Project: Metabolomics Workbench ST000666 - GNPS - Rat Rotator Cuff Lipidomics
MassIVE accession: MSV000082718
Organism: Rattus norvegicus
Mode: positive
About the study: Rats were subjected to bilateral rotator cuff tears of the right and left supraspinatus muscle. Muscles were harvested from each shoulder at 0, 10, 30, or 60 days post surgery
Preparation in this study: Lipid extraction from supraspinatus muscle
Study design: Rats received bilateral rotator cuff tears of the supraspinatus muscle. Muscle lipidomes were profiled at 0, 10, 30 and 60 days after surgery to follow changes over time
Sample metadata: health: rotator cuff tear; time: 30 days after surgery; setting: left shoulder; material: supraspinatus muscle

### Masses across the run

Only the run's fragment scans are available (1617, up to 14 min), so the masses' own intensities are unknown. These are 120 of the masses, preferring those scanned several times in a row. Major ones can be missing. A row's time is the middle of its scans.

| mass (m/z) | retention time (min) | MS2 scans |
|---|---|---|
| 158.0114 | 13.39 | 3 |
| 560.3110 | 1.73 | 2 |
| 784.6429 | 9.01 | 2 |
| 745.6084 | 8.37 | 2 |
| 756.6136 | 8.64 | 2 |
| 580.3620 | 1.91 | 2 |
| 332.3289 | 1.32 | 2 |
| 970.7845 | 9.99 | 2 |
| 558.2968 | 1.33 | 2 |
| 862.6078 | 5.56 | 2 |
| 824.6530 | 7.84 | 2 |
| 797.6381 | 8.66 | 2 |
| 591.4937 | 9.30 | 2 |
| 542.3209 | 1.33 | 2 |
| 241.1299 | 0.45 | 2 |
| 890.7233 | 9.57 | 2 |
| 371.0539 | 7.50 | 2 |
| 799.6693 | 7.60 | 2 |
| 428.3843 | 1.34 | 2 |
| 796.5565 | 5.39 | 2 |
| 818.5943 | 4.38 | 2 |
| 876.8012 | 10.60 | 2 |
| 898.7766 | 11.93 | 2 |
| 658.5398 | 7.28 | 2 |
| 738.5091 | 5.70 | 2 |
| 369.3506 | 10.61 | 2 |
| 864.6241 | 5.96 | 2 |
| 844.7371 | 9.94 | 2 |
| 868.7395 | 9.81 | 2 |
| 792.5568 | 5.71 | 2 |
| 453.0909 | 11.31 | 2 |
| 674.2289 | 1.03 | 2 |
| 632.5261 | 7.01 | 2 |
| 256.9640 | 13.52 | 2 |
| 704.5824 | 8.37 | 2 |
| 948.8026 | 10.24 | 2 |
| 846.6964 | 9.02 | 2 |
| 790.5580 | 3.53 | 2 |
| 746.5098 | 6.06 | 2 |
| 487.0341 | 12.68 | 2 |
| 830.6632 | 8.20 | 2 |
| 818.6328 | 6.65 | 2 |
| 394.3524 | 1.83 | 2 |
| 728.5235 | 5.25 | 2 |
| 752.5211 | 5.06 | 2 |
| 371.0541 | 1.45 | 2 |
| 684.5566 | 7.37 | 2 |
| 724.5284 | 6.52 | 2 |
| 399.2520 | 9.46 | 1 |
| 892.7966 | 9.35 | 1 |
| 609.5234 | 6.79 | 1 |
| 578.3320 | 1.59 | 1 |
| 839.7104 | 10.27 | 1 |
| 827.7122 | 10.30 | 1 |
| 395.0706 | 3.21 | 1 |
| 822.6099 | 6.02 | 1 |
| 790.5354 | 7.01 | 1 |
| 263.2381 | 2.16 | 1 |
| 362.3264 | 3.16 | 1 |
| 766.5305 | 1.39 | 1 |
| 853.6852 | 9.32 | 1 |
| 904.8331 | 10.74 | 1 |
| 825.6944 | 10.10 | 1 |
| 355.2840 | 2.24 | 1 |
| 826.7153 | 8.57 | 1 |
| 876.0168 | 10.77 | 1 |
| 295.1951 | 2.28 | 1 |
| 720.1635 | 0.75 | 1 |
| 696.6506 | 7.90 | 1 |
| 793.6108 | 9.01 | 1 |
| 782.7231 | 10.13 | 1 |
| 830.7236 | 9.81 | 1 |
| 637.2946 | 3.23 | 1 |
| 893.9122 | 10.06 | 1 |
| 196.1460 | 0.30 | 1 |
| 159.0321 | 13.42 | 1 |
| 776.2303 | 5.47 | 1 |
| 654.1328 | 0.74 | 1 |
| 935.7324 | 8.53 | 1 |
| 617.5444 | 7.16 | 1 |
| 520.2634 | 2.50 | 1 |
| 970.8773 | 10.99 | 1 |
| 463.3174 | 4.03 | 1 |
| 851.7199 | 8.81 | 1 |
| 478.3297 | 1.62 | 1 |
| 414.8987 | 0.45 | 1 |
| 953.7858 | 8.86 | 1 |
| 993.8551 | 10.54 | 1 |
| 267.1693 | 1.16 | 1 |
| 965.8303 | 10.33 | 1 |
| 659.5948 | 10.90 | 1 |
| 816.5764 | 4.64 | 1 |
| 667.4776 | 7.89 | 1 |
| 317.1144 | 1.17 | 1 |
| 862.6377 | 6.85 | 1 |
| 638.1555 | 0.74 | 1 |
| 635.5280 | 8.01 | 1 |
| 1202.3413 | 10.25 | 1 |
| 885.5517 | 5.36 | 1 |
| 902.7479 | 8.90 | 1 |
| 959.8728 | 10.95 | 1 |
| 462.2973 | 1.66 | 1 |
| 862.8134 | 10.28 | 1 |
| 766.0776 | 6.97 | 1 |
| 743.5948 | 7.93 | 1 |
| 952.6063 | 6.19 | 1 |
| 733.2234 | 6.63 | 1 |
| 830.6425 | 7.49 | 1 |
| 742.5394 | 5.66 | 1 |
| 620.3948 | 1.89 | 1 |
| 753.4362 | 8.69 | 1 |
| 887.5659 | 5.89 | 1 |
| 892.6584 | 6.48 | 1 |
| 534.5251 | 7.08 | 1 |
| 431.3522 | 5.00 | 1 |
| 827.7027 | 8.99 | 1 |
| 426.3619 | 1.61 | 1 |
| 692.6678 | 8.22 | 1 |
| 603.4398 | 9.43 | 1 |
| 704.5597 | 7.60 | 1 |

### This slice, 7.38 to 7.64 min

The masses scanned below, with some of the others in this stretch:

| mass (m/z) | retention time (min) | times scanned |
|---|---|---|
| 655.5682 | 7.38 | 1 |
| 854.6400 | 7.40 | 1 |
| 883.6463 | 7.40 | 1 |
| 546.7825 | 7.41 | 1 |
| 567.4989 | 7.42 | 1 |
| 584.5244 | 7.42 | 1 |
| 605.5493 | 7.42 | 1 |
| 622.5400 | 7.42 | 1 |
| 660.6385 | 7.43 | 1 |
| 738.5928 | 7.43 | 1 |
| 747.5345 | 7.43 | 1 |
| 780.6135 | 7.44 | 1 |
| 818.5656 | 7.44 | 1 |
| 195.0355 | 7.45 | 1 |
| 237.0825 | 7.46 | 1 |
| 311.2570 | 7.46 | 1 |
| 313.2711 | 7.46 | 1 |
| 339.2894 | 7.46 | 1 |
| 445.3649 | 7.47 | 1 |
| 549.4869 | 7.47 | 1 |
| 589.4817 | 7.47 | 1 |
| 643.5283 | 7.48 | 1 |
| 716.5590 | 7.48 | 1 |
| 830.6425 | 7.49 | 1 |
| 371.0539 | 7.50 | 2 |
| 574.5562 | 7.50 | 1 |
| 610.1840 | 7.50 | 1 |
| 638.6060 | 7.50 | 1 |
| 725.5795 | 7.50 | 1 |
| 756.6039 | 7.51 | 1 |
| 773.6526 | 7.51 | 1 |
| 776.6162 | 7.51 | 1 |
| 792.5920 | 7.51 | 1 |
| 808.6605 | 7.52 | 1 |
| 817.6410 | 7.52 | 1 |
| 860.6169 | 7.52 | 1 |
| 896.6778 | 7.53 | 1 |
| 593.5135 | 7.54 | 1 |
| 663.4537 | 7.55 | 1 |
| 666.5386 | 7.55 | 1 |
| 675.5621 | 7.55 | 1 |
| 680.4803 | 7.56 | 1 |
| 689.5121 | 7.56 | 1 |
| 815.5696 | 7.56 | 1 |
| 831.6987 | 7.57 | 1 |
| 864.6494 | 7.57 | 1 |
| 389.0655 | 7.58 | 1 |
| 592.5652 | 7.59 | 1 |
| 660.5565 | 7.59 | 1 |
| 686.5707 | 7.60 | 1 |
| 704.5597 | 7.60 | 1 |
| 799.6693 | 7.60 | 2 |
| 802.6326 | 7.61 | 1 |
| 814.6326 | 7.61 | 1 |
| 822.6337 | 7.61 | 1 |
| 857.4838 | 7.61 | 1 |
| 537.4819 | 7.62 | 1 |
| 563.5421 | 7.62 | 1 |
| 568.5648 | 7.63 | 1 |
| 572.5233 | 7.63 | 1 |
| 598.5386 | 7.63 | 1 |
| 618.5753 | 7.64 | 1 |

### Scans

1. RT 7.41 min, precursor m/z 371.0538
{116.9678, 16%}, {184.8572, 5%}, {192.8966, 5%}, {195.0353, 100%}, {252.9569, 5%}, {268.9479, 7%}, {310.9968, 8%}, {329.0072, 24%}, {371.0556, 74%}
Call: Reads as metal adduct ion.

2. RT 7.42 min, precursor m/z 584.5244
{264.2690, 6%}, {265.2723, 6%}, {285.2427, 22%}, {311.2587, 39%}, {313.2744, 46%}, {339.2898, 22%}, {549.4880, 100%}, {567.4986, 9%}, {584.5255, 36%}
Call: Lipid: DG 32:1 (C35H66O5, [M+NH4]+).
Annotated peaks:
  584.5255: precursor
  567.4986: C35H67O5+ loss of NH3
  549.4880: C35H65O4+ loss of H2O + NH3
  339.2898: C21H39O3+
  313.2744: C19H37O3+
  311.2587: C19H35O3+
  285.2427: C17H33O3+
  264.2690: C18H34N+

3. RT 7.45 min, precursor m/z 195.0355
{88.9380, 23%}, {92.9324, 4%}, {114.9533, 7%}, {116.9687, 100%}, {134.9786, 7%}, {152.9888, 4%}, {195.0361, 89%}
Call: Reads as inorganic or metal-containing ion.

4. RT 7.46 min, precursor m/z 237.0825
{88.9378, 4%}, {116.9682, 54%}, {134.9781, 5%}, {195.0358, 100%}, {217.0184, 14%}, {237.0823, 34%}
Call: Reads as inorganic or metal-containing ion.

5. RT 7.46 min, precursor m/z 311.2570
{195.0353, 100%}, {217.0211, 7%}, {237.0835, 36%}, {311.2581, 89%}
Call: Ion formula probably C19H35O3+. May be an in-source fragment. Some main peaks are unassigned, so the spectrum may be mixed.

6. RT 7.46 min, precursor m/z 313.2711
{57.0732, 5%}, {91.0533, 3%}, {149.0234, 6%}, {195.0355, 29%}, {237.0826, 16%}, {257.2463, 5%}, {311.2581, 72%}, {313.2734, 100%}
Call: Ion formula probably C19H37O3+.

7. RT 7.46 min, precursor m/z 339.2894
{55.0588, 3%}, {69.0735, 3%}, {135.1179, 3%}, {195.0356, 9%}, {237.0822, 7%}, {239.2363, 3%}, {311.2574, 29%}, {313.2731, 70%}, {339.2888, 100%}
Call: Ion formula probably C21H39O3+. May be an in-source fragment.
Annotated peaks:
  339.2888: precursor
  313.2731: C19H37O3+ loss of C2H2
  311.2574: C19H35O3+ loss of C2H4
  239.2363: C16H31O+
  135.1179: C10H15+

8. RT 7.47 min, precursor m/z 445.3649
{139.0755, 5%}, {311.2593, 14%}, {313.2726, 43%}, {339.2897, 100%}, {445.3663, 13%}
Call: Ion formula probably C29H49O3+. A better scan would help confirm this.
Annotated peaks:
  445.3663: precursor
  339.2897: C21H39O3+
  313.2726: C19H37O3+
  311.2593: C19H35O3+
  139.0755: C8H11O2+

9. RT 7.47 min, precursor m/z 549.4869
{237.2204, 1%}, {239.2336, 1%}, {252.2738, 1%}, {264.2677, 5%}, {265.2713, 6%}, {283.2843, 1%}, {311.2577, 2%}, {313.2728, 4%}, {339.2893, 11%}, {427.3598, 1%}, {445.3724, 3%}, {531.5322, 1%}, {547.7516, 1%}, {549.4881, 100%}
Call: Appears at about the same time as scan 2, and together they fit one molecule, C35H66O5, as [M+NH4]+ there and [M+H-H2O]+ here. That would make the ion C35H65O4+.
Annotated peaks:
  549.4881: precursor
  339.2893: C21H39O3+
  313.2728: C19H37O3+
  311.2577: C19H35O3+
  237.2204: C16H29O+

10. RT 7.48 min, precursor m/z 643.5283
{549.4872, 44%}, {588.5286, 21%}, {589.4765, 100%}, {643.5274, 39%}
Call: Ion formula probably C41H71O5+. A better scan would help confirm this. Some main peaks are unassigned, so the spectrum may be mixed.

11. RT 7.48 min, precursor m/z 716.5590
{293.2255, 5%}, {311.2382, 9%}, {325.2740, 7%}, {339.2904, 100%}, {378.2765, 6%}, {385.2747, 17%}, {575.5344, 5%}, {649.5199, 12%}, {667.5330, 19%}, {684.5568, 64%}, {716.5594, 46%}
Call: Ion C40H79NO7P+, likely [M+H]+ of C40H78NO7P; structure open.
Annotated peaks:
  716.5594: precursor
  667.5330: C39H74NO5P+•
  385.2747: C25H37O3+
  378.2765: C19H41NO4P+
  339.2904: C21H39O3+
  325.2740: C20H37O3+
  311.2382: C22H31O+

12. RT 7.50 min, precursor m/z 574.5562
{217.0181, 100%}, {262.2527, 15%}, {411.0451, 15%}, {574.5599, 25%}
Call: Ion formula C38H72NO2+; adduct and structure open. A better scan would help confirm this. Some main peaks are unassigned, so the spectrum may be mixed.

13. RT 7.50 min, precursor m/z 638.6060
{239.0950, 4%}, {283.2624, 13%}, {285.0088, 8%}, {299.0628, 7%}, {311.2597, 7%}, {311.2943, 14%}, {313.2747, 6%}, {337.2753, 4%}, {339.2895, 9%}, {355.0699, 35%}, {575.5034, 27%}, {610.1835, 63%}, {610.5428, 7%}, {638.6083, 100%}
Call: Ion formula probably C40H80NO4+. A better scan would help confirm this.

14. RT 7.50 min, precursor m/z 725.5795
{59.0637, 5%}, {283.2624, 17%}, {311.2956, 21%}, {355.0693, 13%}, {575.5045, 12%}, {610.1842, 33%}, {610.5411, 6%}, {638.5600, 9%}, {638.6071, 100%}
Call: Ion formula probably C45H77N2O5+. This ion alone may not settle the call. Some main peaks are unassigned, so the spectrum may be mixed.

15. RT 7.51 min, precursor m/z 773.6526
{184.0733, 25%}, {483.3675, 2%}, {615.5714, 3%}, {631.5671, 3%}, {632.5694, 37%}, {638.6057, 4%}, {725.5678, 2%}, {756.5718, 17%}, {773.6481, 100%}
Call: Level 3: SM 39:1;O2 | C44H89N2O6P | [M+H]+. Sum composition; the individual chains are not resolved.
Annotated peaks:
  773.6481: precursor
  615.5714: C41H75O3+
  184.0733: C5H15NO4P+

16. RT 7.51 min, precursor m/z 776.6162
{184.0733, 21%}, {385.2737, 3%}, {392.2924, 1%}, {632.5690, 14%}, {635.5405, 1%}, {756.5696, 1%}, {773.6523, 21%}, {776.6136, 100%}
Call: PC 35:0, C43H86NO8P, [M+H]+; phosphatidylcholine by its class-specific fragments.
Annotated peaks:
  776.6136: precursor
  635.5405: C36H76O6P+
  392.2924: C20H43NO4P+
  184.0733: C5H15NO4P+

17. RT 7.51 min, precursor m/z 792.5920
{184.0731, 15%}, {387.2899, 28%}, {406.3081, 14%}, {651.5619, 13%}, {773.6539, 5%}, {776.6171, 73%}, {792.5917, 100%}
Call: Ion formula probably C46H83NO7P+.

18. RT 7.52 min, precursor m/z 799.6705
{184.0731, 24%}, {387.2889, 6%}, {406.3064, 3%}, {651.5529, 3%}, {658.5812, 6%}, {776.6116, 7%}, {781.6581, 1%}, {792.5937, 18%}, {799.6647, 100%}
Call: sphingomyelin; SM 41:2;O2; C46H91N2O6P; [M+H]+.
Annotated peaks:
  799.6647: precursor
  781.6581: C46H90N2O5P+ loss of H2O
  406.3064: C21H45NO4P+
  387.2889: C25H39O3+
  184.0731: C5H15NO4P+

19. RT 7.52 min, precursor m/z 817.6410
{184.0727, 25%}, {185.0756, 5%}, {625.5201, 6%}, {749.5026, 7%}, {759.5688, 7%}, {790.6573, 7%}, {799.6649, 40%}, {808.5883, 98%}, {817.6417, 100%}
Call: Ion formula probably C45H90N2O8P+. This ion alone may not settle the call. Some main peaks are unassigned, so the spectrum may be mixed.

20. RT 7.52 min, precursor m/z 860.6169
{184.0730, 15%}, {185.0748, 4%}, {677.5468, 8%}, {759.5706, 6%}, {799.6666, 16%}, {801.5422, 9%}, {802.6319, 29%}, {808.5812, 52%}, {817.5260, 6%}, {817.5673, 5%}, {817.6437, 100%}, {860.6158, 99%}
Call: Ion formula probably C50H87NO8P+.

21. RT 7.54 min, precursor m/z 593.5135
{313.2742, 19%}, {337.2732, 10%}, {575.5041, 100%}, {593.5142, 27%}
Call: Ion C37H69O5+, likely [M+H]+ of C37H68O5; structure open.
Annotated peaks:
  593.5142: precursor
  575.5041: C37H67O4+ loss of H2O
  337.2732: C21H37O3+
  313.2742: C19H37O3+

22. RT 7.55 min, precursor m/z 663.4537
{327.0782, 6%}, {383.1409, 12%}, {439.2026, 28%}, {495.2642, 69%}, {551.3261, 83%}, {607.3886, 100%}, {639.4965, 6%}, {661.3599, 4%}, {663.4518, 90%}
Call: Level 2: Tris(2,4-di-tert-butylphenyl)phosphate | C42H63O4P | [M+H]+ | CC(C)(C)c1ccc(OP(=O)(Oc2ccc(C(C)(C)C)cc2C(C)(C)C)Oc2ccc(C(C)(C)C)cc2C(C)(C)C)c(C(C)(C)C)c1.
Annotated peaks:
  663.4518: precursor
  607.3886: C38H56O4P+ loss of C4H8
  551.3261: C34H48O4P+
  495.2642: C30H40O4P+
  439.2026: C26H32O4P+
  383.1409: C22H24O4P+

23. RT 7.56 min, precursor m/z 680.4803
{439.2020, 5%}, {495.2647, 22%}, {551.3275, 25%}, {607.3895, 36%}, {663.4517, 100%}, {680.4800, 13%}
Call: Elutes with scan 22, and the two masses fit one molecule, C42H63O4P, as [M+H]+ there and [M+NH4]+ here. Likely Tris(2,4-di-tert-butylphenyl)phosphate, CC(C)(C)c1ccc(OP(=O)(Oc2ccc(C(C)(C)C)cc2C(C)(C)C)Oc2ccc(C(C)(C)C)cc2C(C)(C)C)c(C(C)(C)C)c1 (C42H63O4P, [M+NH4]+).
Annotated peaks:
  680.4800: precursor
  663.4517: C42H64O4P+ loss of NH3
  607.3895: C38H56O4P+ loss of C4H11N
  551.3275: C34H48O4P+
  495.2647: C30H40O4P+
  439.2020: C26H32O4P+
Chance of each structure for C42H63O4P [M+NH4]+:
  Tris(2,4-di-tert-butylphenyl)phosphate, CC(C)(C)c1ccc(OP(=O)(Oc2ccc(C(C)(C)C)cc2C(C)(C)C)Oc2ccc(C(C)(C)C)cc2C(C)(C)C)c(C(C)(C)C)c1 (0.73)
  tris(3,5-ditert-butylphenyl) phosphate, CC(C)(C)c1cc(OP(=O)(Oc2cc(C(C)(C)C)cc(C(C)(C)C)c2)Oc2cc(C(C)(C)C)cc(C(C)(C)C)c2)cc(C(C)(C)C)c1 (0.04)
  none of these (0.23)

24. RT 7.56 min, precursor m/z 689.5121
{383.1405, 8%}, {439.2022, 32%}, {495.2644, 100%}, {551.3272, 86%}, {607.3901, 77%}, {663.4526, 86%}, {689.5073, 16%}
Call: Ion formula probably C43H70NaO5+. This ion alone may not settle the call. Some main peaks are unassigned, so the spectrum may be mixed.

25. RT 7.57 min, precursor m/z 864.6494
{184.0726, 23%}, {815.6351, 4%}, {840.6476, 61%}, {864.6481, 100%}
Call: Ion formula C50H91NO8P+; adduct and structure open.

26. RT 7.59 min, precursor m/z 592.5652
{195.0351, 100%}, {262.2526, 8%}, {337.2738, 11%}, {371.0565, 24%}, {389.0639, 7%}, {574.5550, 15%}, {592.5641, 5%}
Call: Ion formula C38H74NO3+; adduct and structure open. A better scan would help confirm this. Some main peaks are unassigned, so the spectrum may be mixed.

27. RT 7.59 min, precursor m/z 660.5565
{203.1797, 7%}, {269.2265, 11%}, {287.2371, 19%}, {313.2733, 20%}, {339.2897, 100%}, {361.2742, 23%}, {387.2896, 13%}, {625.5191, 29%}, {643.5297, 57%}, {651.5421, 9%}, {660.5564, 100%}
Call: DG 38:5, C41H70O5, [M+NH4]+; diacylglycerol by its class-specific fragments. Only the total of carbons and double bonds is known.
Annotated peaks:
  660.5564: precursor
  643.5297: C41H71O5+ loss of NH3
  625.5191: C41H69O4+ loss of H2O + NH3
  387.2896: C25H39O3+
  361.2742: C23H37O3+
  339.2897: C21H39O3+
  313.2733: C19H37O3+
  287.2371: C20H31O+
  269.2265: C20H29+
  203.1797: C15H23+

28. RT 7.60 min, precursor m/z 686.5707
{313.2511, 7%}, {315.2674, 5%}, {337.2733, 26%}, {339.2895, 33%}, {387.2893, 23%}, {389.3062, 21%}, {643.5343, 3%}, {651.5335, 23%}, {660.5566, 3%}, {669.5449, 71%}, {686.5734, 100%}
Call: diacylglycerol; DG 40:6; C43H72O5; [M+NH4]+.
Annotated peaks:
  686.5734: precursor
  669.5449: C43H73O5+ loss of NH3
  660.5566: C41H74NO5+ loss of C2H2
  651.5335: C43H71O4+ loss of H2O + NH3
  389.3062: C25H41O3+
  387.2893: C25H39O3+
  339.2895: C21H39O3+
  337.2733: C21H37O3+
  315.2674: C22H35O+
  313.2511: C22H33O+

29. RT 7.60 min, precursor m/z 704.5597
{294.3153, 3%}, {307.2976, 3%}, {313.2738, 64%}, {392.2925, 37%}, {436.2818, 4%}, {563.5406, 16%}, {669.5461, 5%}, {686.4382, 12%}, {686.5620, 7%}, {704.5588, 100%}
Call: Ion formula C39H79NO7P+; adduct and structure open.
Annotated peaks:
  704.5588: precursor
  563.5406: C37H71O3+
  436.2818: C21H43NO6P+
  392.2925: C20H43NO4P+
  313.2738: C19H37O3+
  294.3153: C20H40N+

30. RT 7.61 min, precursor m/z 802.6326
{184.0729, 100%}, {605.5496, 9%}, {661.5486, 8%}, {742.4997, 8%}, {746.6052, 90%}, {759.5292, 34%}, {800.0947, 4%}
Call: Lipid: PC 37:1 (C45H88NO8P, [M+H]+). Only the total of carbons and double bonds is known.
Annotated peaks:
  746.6052: C42H85NO7P+ loss of C3H4O
  605.5496: C39H73O4+
  184.0729: C5H15NO4P+

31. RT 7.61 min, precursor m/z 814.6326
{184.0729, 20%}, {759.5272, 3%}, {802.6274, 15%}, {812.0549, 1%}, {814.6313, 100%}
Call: [M+H]+ of PC 38:2, C46H88NO8P (rule-based lipid annotation).
Annotated peaks:
  814.6313: precursor
  184.0729: C5H15NO4P+

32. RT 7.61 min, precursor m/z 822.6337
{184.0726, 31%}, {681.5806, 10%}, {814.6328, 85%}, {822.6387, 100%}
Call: Ion formula probably C48H89NO7P+.

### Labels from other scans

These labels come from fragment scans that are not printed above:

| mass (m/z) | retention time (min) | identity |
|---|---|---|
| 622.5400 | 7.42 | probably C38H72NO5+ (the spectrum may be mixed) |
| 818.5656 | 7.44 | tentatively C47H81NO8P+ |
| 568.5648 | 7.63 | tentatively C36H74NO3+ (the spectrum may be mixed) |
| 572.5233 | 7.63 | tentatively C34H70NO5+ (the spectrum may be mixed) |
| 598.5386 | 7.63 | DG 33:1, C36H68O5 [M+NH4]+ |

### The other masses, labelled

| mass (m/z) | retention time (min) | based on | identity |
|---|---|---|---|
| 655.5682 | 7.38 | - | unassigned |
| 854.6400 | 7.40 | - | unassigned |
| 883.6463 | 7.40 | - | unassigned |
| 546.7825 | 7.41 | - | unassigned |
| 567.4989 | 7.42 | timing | probably [M+H]+ of the molecule that gives 584.5244 (DG 32:1) |
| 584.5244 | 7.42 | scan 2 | DG 32:1, C35H66O5 [M+NH4]+ |
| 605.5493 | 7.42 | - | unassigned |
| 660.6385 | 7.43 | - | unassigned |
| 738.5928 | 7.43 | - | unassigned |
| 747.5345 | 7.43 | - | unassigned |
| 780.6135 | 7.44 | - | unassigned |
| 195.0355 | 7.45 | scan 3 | probably an inorganic or metal-containing ion |
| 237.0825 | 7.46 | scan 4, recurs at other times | probably an inorganic or metal-containing ion (perhaps background, or a peak's tail) |
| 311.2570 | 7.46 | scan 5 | tentatively C19H35O3+ (the spectrum may be mixed) |
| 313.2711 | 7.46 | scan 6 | tentatively C19H37O3+ |
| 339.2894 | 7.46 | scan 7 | tentatively C21H39O3+ |
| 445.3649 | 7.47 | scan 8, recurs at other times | tentatively C29H49O3+ (perhaps background, or a peak's tail) |
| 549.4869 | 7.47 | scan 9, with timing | probably [M+H-H2O]+ of the molecule that gives 584.5244 (DG 32:1) |
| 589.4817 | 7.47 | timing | probably [M+Na]+ of the molecule that gives 584.5244 (DG 32:1) |
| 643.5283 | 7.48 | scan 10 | tentatively C41H71O5+ (the spectrum may be mixed) |
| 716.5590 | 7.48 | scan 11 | probably C40H78NO7P [M+H]+ |
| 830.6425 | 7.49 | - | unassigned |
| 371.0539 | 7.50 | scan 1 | probably a metal adduct ion |
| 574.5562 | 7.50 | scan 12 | probably C38H72NO2+ (the spectrum may be mixed) |
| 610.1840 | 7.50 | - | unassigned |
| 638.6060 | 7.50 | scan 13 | tentatively C40H80NO4+ |
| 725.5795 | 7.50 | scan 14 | tentatively C45H77N2O5+ (the spectrum may be mixed) |
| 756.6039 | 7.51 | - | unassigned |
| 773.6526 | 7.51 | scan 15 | SM 39:1;O2, C44H89N2O6P [M+H]+ |
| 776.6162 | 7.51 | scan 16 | PC 35:0, C43H86NO8P [M+H]+ |
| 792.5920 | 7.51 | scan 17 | tentatively C46H83NO7P+ |
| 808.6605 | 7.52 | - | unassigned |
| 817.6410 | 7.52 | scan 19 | tentatively C45H90N2O8P+ (the spectrum may be mixed) |
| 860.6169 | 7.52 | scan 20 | tentatively C50H87NO8P+ |
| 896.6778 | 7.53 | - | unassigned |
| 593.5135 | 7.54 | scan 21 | probably C37H68O5 [M+H]+ |
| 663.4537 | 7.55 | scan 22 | putatively Tris(2,4-di-tert-butylphenyl)phosphate, C42H63O4P [M+H]+, usually a lab contaminant |
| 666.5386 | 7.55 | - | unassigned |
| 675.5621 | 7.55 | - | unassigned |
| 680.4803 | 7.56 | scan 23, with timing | probably [M+NH4]+ of the molecule that gives 663.4537 (putatively Tris(2,4-di-tert-butylphenyl)phosphate), usually a lab contaminant |
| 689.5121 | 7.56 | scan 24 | tentatively C43H70NaO5+ (the spectrum may be mixed) |
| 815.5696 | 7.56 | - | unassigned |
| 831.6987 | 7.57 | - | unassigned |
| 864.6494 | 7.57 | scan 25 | probably C50H91NO8P+ |
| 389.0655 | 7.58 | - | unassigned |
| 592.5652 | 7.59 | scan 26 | probably C38H74NO3+ (the spectrum may be mixed) |
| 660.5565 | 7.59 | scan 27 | DG 38:5, C41H70O5 [M+NH4]+ |
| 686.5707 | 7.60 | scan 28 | DG 40:6, C43H72O5 [M+NH4]+ |
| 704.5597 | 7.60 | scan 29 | C39H79NO7P+ |
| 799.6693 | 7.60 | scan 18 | SM 41:2;O2, C46H91N2O6P [M+H]+ |
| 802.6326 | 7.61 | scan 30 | PC 37:1, C45H88NO8P [M+H]+ |
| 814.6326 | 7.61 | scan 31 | PC 38:2, C46H88NO8P [M+H]+ |
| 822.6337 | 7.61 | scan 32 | tentatively C48H89NO7P+ |
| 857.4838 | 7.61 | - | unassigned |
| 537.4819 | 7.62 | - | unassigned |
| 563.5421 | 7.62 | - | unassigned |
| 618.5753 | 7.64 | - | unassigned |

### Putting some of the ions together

- At 7.42 min, 4 masses probably come from one molecule, DG 32:1 (C35H66O5): 584.5244 [M+NH4]+, 567.4989 [M+H]+, 589.4817 [M+Na]+ and 549.4869 [M+H-H2O]+.
- At 7.55 min, 2 masses probably come from one molecule, putatively Tris(2,4-di-tert-butylphenyl)phosphate (C42H63O4P), usually a lab contaminant: 663.4537 [M+H]+ and 680.4803 [M+NH4]+.